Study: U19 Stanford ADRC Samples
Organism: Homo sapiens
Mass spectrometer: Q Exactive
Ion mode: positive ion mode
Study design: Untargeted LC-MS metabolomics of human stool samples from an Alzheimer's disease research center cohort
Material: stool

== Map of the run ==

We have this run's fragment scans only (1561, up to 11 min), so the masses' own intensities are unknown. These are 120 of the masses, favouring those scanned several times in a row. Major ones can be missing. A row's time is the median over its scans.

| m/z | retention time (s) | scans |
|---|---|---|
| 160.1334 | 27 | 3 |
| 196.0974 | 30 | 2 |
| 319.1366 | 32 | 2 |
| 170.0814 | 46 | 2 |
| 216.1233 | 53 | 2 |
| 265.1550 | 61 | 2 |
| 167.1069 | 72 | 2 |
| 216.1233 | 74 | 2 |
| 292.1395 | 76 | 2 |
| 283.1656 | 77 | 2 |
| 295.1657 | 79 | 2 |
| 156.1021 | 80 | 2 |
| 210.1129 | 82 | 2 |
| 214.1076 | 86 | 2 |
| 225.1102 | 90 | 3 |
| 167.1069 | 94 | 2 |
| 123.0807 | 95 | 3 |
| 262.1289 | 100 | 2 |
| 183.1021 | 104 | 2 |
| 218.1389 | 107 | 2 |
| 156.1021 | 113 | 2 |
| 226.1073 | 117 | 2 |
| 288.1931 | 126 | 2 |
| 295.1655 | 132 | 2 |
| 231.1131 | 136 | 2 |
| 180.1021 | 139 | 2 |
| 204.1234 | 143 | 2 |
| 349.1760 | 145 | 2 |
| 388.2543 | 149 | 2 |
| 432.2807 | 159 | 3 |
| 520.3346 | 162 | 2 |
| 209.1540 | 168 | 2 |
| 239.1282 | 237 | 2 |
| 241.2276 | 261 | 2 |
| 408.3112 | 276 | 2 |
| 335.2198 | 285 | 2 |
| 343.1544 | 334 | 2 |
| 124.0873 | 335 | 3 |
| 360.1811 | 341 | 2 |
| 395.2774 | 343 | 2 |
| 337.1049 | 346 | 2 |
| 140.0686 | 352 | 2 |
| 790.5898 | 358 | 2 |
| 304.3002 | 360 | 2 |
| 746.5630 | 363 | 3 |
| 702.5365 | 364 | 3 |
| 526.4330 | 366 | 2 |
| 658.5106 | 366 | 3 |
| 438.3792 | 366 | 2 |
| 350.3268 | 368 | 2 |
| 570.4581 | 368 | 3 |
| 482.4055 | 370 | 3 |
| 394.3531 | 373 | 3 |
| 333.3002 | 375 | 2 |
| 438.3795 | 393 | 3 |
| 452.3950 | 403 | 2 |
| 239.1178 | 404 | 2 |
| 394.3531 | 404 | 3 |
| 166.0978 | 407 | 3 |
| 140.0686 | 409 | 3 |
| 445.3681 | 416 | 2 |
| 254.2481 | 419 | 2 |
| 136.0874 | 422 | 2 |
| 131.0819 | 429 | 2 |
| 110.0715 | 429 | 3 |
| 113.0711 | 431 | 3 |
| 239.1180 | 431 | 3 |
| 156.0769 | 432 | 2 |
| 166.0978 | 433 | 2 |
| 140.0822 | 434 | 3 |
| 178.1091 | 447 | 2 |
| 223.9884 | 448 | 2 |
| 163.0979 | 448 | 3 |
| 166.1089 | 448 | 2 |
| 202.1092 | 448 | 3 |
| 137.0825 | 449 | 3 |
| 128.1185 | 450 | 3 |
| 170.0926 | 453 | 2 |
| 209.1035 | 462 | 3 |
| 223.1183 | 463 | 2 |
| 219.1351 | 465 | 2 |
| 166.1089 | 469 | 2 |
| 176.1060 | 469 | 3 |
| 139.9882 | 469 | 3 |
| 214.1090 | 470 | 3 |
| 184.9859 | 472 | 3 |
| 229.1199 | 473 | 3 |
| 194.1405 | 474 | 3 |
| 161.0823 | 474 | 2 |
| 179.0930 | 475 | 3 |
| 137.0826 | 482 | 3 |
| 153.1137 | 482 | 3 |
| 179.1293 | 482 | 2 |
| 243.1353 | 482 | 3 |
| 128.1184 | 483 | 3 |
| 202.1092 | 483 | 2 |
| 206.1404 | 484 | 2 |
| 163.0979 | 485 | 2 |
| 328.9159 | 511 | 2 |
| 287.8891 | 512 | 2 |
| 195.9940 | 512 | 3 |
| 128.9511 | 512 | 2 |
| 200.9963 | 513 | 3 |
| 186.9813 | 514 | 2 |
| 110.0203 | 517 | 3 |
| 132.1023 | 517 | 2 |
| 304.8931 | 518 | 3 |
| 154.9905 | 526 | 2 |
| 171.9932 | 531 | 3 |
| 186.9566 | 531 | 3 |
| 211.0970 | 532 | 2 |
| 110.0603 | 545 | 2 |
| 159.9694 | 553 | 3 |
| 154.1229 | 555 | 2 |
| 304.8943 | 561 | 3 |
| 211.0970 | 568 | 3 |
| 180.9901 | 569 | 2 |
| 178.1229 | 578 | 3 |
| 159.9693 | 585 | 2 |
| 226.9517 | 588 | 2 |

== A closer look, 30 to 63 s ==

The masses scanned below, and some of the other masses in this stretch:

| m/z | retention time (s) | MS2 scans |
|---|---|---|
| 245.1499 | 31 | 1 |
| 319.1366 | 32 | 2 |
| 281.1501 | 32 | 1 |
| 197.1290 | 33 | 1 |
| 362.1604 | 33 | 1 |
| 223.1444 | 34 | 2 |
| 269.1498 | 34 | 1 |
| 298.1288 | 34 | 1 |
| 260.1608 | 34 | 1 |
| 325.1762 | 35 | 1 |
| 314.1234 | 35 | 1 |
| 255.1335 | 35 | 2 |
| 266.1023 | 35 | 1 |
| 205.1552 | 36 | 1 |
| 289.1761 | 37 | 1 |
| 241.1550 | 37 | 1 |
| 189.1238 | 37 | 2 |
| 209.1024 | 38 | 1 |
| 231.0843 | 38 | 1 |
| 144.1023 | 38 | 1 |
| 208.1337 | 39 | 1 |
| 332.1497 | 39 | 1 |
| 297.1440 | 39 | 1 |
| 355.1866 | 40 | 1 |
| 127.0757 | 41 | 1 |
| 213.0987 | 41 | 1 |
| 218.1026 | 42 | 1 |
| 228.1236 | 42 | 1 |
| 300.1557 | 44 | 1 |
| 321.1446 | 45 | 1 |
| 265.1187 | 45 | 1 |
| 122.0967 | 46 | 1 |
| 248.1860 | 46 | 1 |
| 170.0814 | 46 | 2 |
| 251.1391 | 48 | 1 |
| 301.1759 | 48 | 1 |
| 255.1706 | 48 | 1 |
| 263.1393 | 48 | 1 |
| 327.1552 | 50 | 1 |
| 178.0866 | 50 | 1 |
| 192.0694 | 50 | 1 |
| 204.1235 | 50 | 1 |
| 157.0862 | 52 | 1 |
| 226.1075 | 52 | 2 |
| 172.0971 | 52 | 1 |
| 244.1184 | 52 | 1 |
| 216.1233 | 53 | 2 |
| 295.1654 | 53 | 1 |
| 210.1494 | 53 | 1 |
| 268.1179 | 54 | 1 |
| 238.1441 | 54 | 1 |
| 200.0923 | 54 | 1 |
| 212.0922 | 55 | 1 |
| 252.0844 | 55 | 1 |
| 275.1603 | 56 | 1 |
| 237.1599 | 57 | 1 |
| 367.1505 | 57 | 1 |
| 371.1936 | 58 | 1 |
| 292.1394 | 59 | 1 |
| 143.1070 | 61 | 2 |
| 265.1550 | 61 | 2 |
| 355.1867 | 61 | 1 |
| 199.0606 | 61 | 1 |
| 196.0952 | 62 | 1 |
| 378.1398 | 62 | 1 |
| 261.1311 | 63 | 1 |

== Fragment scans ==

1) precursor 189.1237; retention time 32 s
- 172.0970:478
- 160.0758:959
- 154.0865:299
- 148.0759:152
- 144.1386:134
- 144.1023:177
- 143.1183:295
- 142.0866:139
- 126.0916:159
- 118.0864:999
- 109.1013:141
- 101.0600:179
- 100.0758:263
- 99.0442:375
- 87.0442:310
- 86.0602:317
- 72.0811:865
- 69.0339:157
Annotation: Ion C8H17N2O3+, likely [M+H]+ of C8H16N2O3; structure open. (p = 0.88).
Peak formulas, by exact mass: 69.0339: C4H5O+; 72.0811: C4H10N+; 86.0602: C4H8NO+; 87.0442: C4H7O2+; 99.0442: C5H7O2+ loss of C3H10N2O; 100.0758: C5H10NO+ loss of C3H7NO2; 101.0600: C5H9O2+ loss of C3H8N2O; 118.0864: C5H12NO2+ loss of C3H5NO; 126.0916: C7H12NO+ loss of CH5NO2; 142.0866: C7H12NO2+ loss of CH5NO; 143.1183: C7H15N2O+ loss of CH2O2; 144.1023: C7H14NO2+ loss of CH3NO; 154.0865: C8H12NO2+ loss of H2O + NH3; 172.0970: C8H14NO3+ loss of NH3

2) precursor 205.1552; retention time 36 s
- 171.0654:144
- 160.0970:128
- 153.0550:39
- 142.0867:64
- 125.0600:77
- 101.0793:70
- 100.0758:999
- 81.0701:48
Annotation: Ion formula C9H21N2O3+; adduct and structure open. (p = 0.98).
Peak formulas, by exact mass: 81.0701: C6H9+; 100.0758: C5H10NO+; 142.0867: C7H12NO2+; 160.0970: C7H14NO3+ loss of C2H7N

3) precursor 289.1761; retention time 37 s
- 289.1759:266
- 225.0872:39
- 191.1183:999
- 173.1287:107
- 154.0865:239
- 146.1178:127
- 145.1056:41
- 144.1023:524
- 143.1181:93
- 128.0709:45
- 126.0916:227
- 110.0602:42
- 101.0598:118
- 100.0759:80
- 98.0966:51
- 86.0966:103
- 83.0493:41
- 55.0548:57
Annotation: Ion C13H25N2O5+, likely [M+H]+ of C13H24N2O5; structure open. (p = 0.89). Likely class: Carboxylic acids and derivatives. A better scan would help confirm this.
Peak formulas, by exact mass: 55.0548: C4H7+; 83.0493: C5H7O+; 86.0966: C5H12N+; 98.0966: C6H12N+; 100.0759: C5H10NO+; 101.0598: C5H9O2+; 110.0602: C6H8NO+; 126.0916: C7H12NO+; 128.0709: C6H10NO2+; 143.1181: C7H15N2O+; 144.1023: C7H14NO2+; 146.1178: C7H16NO2+; 154.0865: C8H12NO2+; 173.1287: C8H17N2O2+; 191.1183: C11H15N2O+; 289.1759: C13H25N2O5+ (precursor)

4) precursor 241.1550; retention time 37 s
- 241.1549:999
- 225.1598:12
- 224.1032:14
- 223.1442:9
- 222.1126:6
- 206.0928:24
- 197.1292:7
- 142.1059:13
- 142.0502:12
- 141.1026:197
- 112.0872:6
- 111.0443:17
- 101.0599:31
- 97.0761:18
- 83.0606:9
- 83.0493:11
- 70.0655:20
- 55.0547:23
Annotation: Ion formula C12H21N2O3+; adduct and structure open. (p = 0.99).
Peak formulas, by exact mass: 55.0547: C4H7+; 70.0655: C4H8N+; 83.0493: C5H7O+; 83.0606: C4H7N2+; 97.0761: C5H9N2+; 101.0599: C5H9O2+; 111.0443: C6H7O2+; 141.1026: C7H13N2O+; 142.0502: C6H8NO3+ loss of C6H13N; 223.1442: C12H19N2O2+ loss of H2O; 241.1549: C12H21N2O3+ (precursor)

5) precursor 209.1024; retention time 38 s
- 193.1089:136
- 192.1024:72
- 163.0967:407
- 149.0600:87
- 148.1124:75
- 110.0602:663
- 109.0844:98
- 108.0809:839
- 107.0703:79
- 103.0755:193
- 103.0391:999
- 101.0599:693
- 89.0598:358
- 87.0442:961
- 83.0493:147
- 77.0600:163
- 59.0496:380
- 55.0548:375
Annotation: Ion formula C8H17O6+; adduct and structure open. (p = 0.97).
Peak formulas, by exact mass: 55.0548: C4H7+; 59.0496: C3H7O+; 77.0600: C3H9O2+; 83.0493: C5H7O+; 87.0442: C4H7O2+; 89.0598: C4H9O2+; 101.0599: C5H9O2+; 103.0391: C4H7O3+; 103.0755: C5H11O2+; 107.0703: C4H11O3+; 163.0967: C7H15O4+ loss of CH2O2

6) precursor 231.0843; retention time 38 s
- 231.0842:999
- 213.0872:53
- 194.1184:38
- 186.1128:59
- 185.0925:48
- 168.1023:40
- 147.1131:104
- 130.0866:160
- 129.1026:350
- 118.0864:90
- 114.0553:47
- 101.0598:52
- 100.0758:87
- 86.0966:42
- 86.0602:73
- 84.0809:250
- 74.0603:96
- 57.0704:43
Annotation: Small ions: 114.0553 C5H8NO2+, 101.0598 C5H9O2+, 100.0758 C5H10NO+, 86.0602 C4H8NO+, 84.0809 C5H10N+, 74.0603 C3H8NO+, 57.0704 C4H9+. Commonly read as 84.0809 (lysine or pipecolate immonium), though other structures fit. No formula scored well. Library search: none.

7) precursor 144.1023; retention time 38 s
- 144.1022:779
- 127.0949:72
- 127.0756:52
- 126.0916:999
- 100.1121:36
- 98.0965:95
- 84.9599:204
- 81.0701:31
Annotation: Ion formula C7H14NO2+; adduct and structure open. (p = 0.97).
Peak formulas, by exact mass: 98.0965: C6H12N+ loss of CH2O2; 126.0916: C7H12NO+ loss of H2O; 127.0756: C7H11O2+ loss of NH3; 144.1022: C7H14NO2+ (precursor)

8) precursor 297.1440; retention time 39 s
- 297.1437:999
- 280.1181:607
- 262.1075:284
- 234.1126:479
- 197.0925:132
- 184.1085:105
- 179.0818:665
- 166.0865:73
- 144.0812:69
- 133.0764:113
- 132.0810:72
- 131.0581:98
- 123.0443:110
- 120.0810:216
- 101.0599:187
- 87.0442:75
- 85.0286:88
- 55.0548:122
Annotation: Neutral losses: NH3 to 280.1181, H2O + NH3 to 262.1075. Formula candidates: C14H21N2O5+ 0.82. Under C14H21N2O5+: assigned ions: 280.1181 C14H18NO5+, 262.1075 C14H16NO4+, 234.1126 C13H16NO3+, 197.0925 C9H13N2O3+, 179.0818 C9H11N2O2+, 166.0865 C9H12NO2+, 144.0812 C10H10N+, 133.0764 C8H9N2+, 132.0810 C9H10N+, 123.0443 C7H7O2+, 120.0810 C8H10N+, 101.0599 C5H9O2+, 87.0442 C4H7O2+, 85.0286 C4H5O2+, 55.0548 C4H7+. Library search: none.

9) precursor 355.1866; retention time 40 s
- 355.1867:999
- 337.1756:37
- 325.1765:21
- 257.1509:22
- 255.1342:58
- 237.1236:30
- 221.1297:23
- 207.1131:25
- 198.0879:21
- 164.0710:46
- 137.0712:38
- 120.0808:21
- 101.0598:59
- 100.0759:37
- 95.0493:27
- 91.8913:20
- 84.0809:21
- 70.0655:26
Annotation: Ion C17H27N2O6+, likely [M+H]+ of C17H26N2O6; structure open. (p = 0.82).
Peak formulas, by exact mass: 70.0655: C4H8N+; 84.0809: C5H10N+; 95.0493: C6H7O+; 100.0759: C5H10NO+; 101.0598: C5H9O2+; 120.0808: C8H10N+; 137.0712: C7H9N2O+; 164.0710: C9H10NO2+; 207.1131: C11H15N2O2+; 221.1297: C12H17N2O2+; 237.1236: C12H17N2O3+; 255.1342: C12H19N2O4+; 257.1509: C12H21N2O4+ loss of C5H6O2; 325.1765: C16H25N2O5+ loss of CH2O; 337.1756: C17H25N2O5+ loss of H2O; 355.1867: C17H27N2O6+ (precursor)
Ranked candidates for C17H26N2O6 [M+H]+: CC(C)(C)OC(=O)N1CCN(C(=O)C2C3CCC(O3)C2C(=O)O)CC1 (0.38); CC(C)CC1C(=O)N2CCCC2C2(O)OC(C(=O)O)(C(C)C)C(=O)N12 (0.07); C=CC1OCC(C(=O)N2CCN(C(=O)OC(C)(C)C)CC2)C1C(=O)O (0.05); other (0.50)

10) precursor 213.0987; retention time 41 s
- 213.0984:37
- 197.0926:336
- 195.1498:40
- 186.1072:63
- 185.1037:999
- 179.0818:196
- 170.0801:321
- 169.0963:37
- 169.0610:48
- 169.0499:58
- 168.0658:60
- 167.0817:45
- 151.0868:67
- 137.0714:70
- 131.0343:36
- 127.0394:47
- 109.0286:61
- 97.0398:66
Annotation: Ion C8H13N4O3+, likely [M+H]+ of C8H12N4O3; structure open. (p = 0.90).
Peak formulas, by exact mass: 97.0398: C4H5N2O+; 109.0286: C6H5O2+; 127.0394: C6H7O3+ loss of C2H6N4; 137.0714: C7H9N2O+ loss of CH4N2O2; 169.0610: C7H9N2O3+ loss of CH4N2; 170.0801: C6H10N4O2+•; 185.1037: C7H13N4O2+ loss of CO; 213.0984: C8H13N4O3+ (precursor)
Ranked candidates for C8H12N4O3 [M+H]+: CN(C=O)c1c(N)n(C)c(=O)n(C)c1=O (0.48); other (0.52)

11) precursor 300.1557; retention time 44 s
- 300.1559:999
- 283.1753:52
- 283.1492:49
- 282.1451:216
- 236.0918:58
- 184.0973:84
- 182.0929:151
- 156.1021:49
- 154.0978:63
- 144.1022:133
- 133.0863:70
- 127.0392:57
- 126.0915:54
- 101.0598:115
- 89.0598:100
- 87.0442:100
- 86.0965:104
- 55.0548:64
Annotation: Ion formula probably C13H22N3O5+. (p = 0.77).
Peak formulas, by exact mass: 55.0548: C4H7+; 86.0965: C5H12N+; 87.0442: C4H7O2+; 89.0598: C4H9O2+; 101.0598: C5H9O2+; 126.0915: C7H12NO+; 127.0392: C6H7O3+; 133.0863: C6H13O3+; 144.1022: C7H14NO2+; 154.0978: C7H12N3O+; 156.1021: C8H14NO2+; 182.0929: C8H12N3O2+; 184.0973: C9H14NO3+; 236.0918: C12H14NO4+; 282.1451: C13H20N3O4+ loss of H2O; 300.1559: C13H22N3O5+ (precursor)

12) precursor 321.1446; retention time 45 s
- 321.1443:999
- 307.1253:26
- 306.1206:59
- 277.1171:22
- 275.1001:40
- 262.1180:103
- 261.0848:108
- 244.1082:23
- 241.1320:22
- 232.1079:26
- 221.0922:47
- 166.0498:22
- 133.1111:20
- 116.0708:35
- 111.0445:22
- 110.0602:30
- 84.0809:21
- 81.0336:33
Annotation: Small ions: 116.0708 C5H10NO2+, 111.0445 C6H7O2+, 110.0602 C6H8NO+, 84.0809 C5H10N+, 81.0336 C5H5O+. Commonly read as 84.0809 (lysine or pipecolate immonium), though other structures fit. No formula scored well. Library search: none.

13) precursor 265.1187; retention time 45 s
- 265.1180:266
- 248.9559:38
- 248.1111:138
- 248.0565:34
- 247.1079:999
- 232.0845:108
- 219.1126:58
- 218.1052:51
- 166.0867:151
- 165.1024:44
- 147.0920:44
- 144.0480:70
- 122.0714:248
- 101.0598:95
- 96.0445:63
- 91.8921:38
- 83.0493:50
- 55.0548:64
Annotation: Ion C13H17N2O4+, likely [M+H]+ of C13H16N2O4; structure open. (p = 0.75).
Peak formulas, by exact mass: 55.0548: C4H7+; 83.0493: C5H7O+; 96.0445: C5H6NO+; 101.0598: C5H9O2+; 147.0920: C9H11N2+; 165.1024: C9H13N2O+; 166.0867: C9H12NO2+ loss of C4H5NO2; 219.1126: C12H15N2O2+ loss of CH2O2; 232.0845: C12H12N2O3+•; 247.1079: C13H15N2O3+ loss of H2O; 265.1180: C13H17N2O4+ (precursor)
Ranked candidates for C13H16N2O4 [M+H]+: COc1cc2c(cc1O)NC(O)C1CCCN1C2=O (0.19); Cc1c(CO)c2c(n1C)C(=O)C=C(NCCO)C2=O (0.05); other (0.76)

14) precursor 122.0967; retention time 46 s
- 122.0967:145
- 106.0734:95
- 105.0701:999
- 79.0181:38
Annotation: Ion formula C8H12N+; adduct and structure open. (p = 1.00). Likely class: Benzene and substituted derivatives.
Peak formulas, by exact mass: 105.0701: C8H9+ loss of NH3; 122.0967: C8H12N+ (precursor)

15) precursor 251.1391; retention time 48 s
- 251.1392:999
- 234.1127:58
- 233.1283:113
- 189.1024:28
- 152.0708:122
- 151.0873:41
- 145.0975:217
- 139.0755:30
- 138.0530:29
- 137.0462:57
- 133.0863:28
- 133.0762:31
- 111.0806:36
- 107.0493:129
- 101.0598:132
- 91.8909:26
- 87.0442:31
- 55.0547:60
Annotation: Ion formula C13H19N2O3+; adduct and structure open. (p = 0.98).
Peak formulas, by exact mass: 55.0547: C4H7+; 87.0442: C4H7O2+; 101.0598: C5H9O2+; 107.0493: C7H7O+; 111.0806: C7H11O+; 133.0762: C8H9N2+; 139.0755: C8H11O2+; 145.0975: C6H13N2O2+; 151.0873: C8H11N2O+; 152.0708: C8H10NO2+ loss of C5H9NO; 189.1024: C11H13N2O+ loss of C2H6O2; 233.1283: C13H17N2O2+ loss of H2O; 234.1127: C13H16NO3+ loss of NH3; 251.1392: C13H19N2O3+ (precursor)

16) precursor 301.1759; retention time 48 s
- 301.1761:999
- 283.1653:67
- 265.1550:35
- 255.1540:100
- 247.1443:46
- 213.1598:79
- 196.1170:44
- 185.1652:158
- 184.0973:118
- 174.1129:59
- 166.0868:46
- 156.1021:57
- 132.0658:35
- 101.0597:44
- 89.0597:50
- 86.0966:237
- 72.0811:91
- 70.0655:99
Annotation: Ion formula probably C14H25N2O5+. (p = 0.76).
Peak formulas, by exact mass: 70.0655: C4H8N+; 72.0811: C4H10N+; 86.0966: C5H12N+; 89.0597: C4H9O2+; 101.0597: C5H9O2+; 132.0658: C5H10NO3+; 156.1021: C8H14NO2+; 166.0868: C9H12NO2+; 174.1129: C8H16NO3+; 184.0973: C9H14NO3+; 185.1652: C10H21N2O+; 213.1598: C11H21N2O2+ loss of C3H4O3; 247.1443: C14H19N2O2+ loss of 3 H2O; 265.1550: C14H21N2O3+ loss of 2 H2O; 283.1653: C14H23N2O4+ loss of H2O; 301.1761: C14H25N2O5+ (precursor)

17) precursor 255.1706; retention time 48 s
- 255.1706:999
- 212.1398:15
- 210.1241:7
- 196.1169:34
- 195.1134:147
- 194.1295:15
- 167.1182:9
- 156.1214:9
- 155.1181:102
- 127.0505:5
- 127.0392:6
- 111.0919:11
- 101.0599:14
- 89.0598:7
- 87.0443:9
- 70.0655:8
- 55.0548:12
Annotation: Ion formula C13H23N2O3+; adduct and structure open. Another ion of the same compound would help confirm this. (p = 0.92).
Peak formulas, by exact mass: 55.0548: C4H7+; 70.0655: C4H8N+; 87.0443: C4H7O2+; 101.0599: C5H9O2+; 111.0919: C6H11N2+; 155.1181: C8H15N2O+; 167.1182: C9H15N2O+ loss of C4H8O2; 194.1295: C12H18O2+•; 195.1134: C10H15N2O2+ loss of C3H8O; 255.1706: C13H23N2O3+ (precursor)

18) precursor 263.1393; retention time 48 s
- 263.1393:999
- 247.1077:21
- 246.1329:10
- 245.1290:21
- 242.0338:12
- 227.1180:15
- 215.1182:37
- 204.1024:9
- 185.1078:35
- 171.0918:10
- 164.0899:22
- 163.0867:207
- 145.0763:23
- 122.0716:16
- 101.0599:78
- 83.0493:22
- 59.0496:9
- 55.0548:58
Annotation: Ion formula probably C14H19N2O3+. (p = 0.71).
Peak formulas, by exact mass: 55.0548: C4H7+; 59.0496: C3H7O+; 83.0493: C5H7O+; 101.0599: C5H9O2+; 145.0763: C9H9N2+; 163.0867: C9H11N2O+; 171.0918: C11H11N2+ loss of C3H8O3; 185.1078: C12H13N2+ loss of C2H6O3; 204.1024: C12H14NO2+ loss of C2H5NO; 215.1182: C13H15N2O+ loss of CH4O2; 227.1180: C14H15N2O+ loss of 2 H2O; 245.1290: C14H17N2O2+ loss of H2O; 247.1077: C13H15N2O3+ loss of CH4; 263.1393: C14H19N2O3+ (precursor)

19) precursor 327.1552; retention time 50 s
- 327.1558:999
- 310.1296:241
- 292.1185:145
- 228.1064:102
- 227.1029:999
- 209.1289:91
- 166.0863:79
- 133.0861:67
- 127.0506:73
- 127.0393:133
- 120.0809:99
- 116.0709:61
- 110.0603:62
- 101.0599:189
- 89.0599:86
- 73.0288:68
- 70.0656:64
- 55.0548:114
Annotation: Ion formula probably C15H23N2O6+. (p = 0.78).
Peak formulas, by exact mass: 55.0548: C4H7+; 70.0656: C4H8N+; 73.0288: C3H5O2+; 89.0599: C4H9O2+; 101.0599: C5H9O2+; 110.0603: C6H8NO+; 116.0709: C5H10NO2+; 120.0809: C8H10N+; 127.0393: C6H7O3+; 127.0506: C5H7N2O2+; 133.0861: C6H13O3+; 166.0863: C9H12NO2+; 209.1289: C11H17N2O2+; 227.1029: C10H15N2O4+; 292.1185: C15H18NO5+ loss of H2O + NH3; 310.1296: C15H20NO6+ loss of NH3; 327.1558: C15H23N2O6+ (precursor)

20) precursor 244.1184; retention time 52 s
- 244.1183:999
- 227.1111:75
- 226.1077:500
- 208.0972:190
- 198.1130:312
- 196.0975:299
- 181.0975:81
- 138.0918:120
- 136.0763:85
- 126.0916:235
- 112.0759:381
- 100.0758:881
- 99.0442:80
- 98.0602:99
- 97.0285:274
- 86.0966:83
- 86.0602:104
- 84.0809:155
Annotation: Ion formula C11H18NO5+; adduct and structure open. (p = 1.00).
Peak formulas, by exact mass: 84.0809: C5H10N+; 86.0602: C4H8NO+; 86.0966: C5H12N+; 97.0285: C5H5O2+; 98.0602: C5H8NO+; 99.0442: C5H7O2+; 100.0758: C5H10NO+; 112.0759: C6H10NO+; 126.0916: C7H12NO+; 136.0763: C8H10NO+; 138.0918: C8H12NO+; 196.0975: C10H14NO3+ loss of CH4O2; 198.1130: C10H16NO3+ loss of CH2O2; 208.0972: C11H14NO3+ loss of 2 H2O; 226.1077: C11H16NO4+ loss of H2O; 244.1183: C11H18NO5+ (precursor)

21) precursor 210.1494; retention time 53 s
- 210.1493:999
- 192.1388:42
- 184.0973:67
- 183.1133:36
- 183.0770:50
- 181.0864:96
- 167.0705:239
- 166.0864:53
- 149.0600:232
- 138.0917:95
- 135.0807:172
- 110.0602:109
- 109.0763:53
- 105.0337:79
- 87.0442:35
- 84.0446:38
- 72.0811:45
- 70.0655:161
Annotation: Ion formula probably C12H20NO2+. (p = 0.63).
Peak formulas, by exact mass: 70.0655: C4H8N+; 72.0811: C4H10N+; 84.0446: C4H6NO+; 87.0442: C4H7O2+; 105.0337: C7H5O+; 110.0602: C6H8NO+; 135.0807: C9H11O+ loss of C3H9NO; 138.0917: C8H12NO+ loss of C4H8O; 166.0864: C9H12NO2+ loss of C3H8; 192.1388: C12H18NO+ loss of H2O; 210.1493: C12H20NO2+ (precursor)

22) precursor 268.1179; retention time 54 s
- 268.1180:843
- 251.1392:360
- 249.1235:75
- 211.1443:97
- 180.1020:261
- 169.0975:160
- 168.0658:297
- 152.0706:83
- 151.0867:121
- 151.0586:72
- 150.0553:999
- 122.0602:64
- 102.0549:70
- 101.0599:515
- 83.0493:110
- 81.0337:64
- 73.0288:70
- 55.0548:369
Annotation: Ion C13H18NO5+, likely [M+H]+ of C13H17NO5; structure open. (p = 0.82).
Peak formulas, by exact mass: 55.0548: C4H7+; 73.0288: C3H5O2+; 81.0337: C5H5O+; 83.0493: C5H7O+; 101.0599: C5H9O2+; 102.0549: C4H8NO2+; 122.0602: C7H8NO+; 150.0553: C8H8NO2+; 152.0706: C8H10NO2+; 168.0658: C8H10NO3+; 180.1020: C10H14NO2+ loss of C3H4O3; 268.1180: C13H18NO5+ (precursor)

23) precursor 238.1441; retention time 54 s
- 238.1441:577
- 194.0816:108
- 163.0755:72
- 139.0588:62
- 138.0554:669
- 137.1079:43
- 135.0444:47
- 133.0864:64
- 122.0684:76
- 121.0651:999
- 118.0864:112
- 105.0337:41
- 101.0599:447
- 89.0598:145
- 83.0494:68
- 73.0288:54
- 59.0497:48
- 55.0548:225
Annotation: Ion formula C13H20NO3+; adduct and structure open. (p = 0.99).
Peak formulas, by exact mass: 55.0548: C4H7+; 59.0497: C3H7O+; 73.0288: C3H5O2+; 83.0494: C5H7O+; 101.0599: C5H9O2+; 105.0337: C7H5O+; 118.0864: C5H12NO2+; 121.0651: C8H9O+; 135.0444: C8H7O2+; 138.0554: C7H8NO2+; 163.0755: C10H11O2+ loss of C3H9NO; 194.0816: C10H12NO3+ loss of C3H8; 238.1441: C13H20NO3+ (precursor)

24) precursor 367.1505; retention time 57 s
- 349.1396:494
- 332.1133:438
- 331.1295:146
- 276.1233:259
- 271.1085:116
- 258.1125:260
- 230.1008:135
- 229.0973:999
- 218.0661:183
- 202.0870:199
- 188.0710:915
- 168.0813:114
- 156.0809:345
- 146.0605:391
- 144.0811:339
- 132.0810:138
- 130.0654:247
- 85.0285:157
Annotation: Tentative: 1-beta-D-Glucopyranosyl-L-tryptophan (C17H22N2O7, [M+H]+), C1(O)C(O)C(O)C(CO)OC1n1cc(CC(N)C(=O)O)c2ccccc21, or a close isomer. Compound class: Nucleosides, nucleotides, and analogues / Nucleoside and nucleotide analogues.
Peak formulas, by exact mass: 85.0285: C4H5O2+; 130.0654: C9H8N+; 132.0810: C9H10N+; 144.0811: C10H10N+; 146.0605: C9H8NO+; 156.0809: C11H10N+; 168.0813: C12H10N+; 188.0710: C11H10NO2+; 202.0870: C12H12NO2+; 218.0661: C8H12NO6+; 229.0973: C13H13N2O2+; 258.1125: C15H16NO3+; 276.1233: C15H18NO4+ loss of C2H5NO3; 332.1133: C17H18NO6+ loss of H2O + NH3

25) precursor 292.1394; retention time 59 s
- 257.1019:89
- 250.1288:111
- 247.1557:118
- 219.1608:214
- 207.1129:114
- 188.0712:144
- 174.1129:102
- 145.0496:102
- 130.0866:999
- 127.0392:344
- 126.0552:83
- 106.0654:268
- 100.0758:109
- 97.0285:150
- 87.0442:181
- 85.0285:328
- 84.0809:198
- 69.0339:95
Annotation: Ion C12H22NO7+, likely [M+H]+ of C12H21NO7; structure open. (p = 0.84).
Peak formulas, by exact mass: 69.0339: C4H5O+; 84.0809: C5H10N+; 85.0285: C4H5O2+; 87.0442: C4H7O2+; 97.0285: C5H5O2+; 100.0758: C5H10NO+; 106.0654: C7H8N+; 126.0552: C6H8NO2+; 127.0392: C6H7O3+; 130.0866: C6H12NO2+; 145.0496: C6H9O4+; 174.1129: C8H16NO3+; 188.0712: C11H10NO2+; 250.1288: C10H20NO6+ loss of C2H2O; 257.1019: C12H17O6+ loss of H2O + NH3

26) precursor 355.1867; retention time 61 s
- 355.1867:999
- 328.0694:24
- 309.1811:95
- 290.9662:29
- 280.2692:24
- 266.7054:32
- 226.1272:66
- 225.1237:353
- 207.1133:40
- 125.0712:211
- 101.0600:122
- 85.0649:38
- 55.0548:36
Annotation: Ion formula probably C17H27N2O6+. (p = 0.83).
Peak formulas, by exact mass: 55.0548: C4H7+; 85.0649: C5H9O+; 101.0600: C5H9O2+; 125.0712: C6H9N2O+; 207.1133: C11H15N2O2+; 225.1237: C11H17N2O3+; 309.1811: C16H25N2O4+ loss of CH2O2; 355.1867: C17H27N2O6+ (precursor)
Ranked candidates for C17H26N2O6 [M+H]+: CC(C)(CO)C(O)C(=O)NCCC(=O)NCCc1ccc(O)c(O)c1 (0.07); CC(C)CC1C(=O)N2CCCC2C2(O)OC(C(=O)O)(C(C)C)C(=O)N12 (0.03); other (0.90)

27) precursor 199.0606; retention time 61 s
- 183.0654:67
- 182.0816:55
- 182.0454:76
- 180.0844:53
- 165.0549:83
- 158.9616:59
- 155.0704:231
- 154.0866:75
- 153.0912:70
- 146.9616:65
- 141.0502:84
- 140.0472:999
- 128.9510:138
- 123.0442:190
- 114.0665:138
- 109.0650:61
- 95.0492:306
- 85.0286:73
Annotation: Ion C9H11O5+, likely [M+H]+ of C9H10O5; structure open. (p = 0.94). Likely class: Benzene and substituted derivatives.
Peak formulas, by exact mass: 85.0286: C4H5O2+; 95.0492: C6H7O+; 109.0650: C7H9O+ loss of C2H2O4; 123.0442: C7H7O2+ loss of C2H4O3; 140.0472: C7H8O3+•; 155.0704: C8H11O3+ loss of CO2

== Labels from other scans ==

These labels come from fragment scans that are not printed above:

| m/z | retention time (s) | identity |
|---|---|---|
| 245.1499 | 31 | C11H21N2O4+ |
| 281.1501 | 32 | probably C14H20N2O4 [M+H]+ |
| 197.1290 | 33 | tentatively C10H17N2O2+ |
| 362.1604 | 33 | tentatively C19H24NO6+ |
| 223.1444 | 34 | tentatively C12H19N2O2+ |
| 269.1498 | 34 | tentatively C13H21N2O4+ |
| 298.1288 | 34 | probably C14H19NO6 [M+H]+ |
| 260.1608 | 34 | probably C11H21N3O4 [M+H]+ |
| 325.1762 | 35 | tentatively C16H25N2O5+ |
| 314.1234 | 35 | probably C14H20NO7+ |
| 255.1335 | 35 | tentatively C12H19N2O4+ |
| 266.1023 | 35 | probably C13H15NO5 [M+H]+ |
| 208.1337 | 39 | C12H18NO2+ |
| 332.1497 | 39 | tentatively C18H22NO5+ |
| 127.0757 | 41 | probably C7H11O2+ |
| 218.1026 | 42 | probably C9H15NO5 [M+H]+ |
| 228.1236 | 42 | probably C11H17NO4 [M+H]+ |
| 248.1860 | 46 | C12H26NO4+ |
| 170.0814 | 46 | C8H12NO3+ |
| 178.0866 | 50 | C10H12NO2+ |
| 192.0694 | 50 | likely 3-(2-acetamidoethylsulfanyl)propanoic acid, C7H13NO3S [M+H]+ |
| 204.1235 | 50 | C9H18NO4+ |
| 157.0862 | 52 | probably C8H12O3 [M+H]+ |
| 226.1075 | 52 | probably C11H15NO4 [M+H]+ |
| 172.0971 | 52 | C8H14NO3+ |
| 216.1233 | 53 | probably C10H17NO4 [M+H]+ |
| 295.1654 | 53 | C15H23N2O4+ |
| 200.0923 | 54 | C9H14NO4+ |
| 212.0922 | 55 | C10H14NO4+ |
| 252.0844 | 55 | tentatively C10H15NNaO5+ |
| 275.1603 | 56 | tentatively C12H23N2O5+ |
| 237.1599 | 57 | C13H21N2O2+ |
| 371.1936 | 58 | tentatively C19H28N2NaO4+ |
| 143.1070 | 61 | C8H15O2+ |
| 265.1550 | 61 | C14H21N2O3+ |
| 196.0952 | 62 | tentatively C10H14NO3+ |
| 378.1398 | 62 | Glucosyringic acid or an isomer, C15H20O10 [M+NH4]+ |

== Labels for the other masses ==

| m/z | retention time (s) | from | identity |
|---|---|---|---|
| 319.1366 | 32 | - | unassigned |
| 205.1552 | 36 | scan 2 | C9H21N2O3+ |
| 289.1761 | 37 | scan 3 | probably C13H24N2O5 [M+H]+ |
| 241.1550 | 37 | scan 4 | C12H21N2O3+ |
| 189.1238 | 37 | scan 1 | probably C8H16N2O3 [M+H]+ |
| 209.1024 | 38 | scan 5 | C8H17O6+ |
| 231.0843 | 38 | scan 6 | unassigned |
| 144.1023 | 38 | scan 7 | C7H14NO2+ |
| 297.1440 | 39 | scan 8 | unassigned |
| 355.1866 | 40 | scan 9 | probably C17H26N2O6 [M+H]+ |
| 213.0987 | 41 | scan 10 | probably C8H12N4O3 [M+H]+ |
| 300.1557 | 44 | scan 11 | tentatively C13H22N3O5+ |
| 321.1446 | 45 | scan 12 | unassigned |
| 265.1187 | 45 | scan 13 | probably C13H16N2O4 [M+H]+ |
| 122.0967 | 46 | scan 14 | C8H12N+ |
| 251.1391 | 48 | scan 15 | C13H19N2O3+ |
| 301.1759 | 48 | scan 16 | tentatively C14H25N2O5+ |
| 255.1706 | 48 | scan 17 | probably C13H23N2O3+ |
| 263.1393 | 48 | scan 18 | tentatively C14H19N2O3+ |
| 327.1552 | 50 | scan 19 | tentatively C15H23N2O6+ |
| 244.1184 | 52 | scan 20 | C11H18NO5+ |
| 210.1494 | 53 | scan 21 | tentatively C12H20NO2+ |
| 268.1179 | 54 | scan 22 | probably C13H17NO5 [M+H]+ |
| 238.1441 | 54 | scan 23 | C13H20NO3+ |
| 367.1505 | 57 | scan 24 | tentatively 1-beta-D-Glucopyranosyl-L-tryptophan or an isomer, C17H22N2O7 [M+H]+ |
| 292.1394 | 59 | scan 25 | probably C12H21NO7 [M+H]+ |
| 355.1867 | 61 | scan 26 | tentatively C17H27N2O6+ |
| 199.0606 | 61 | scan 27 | probably C9H10O5 [M+H]+ |
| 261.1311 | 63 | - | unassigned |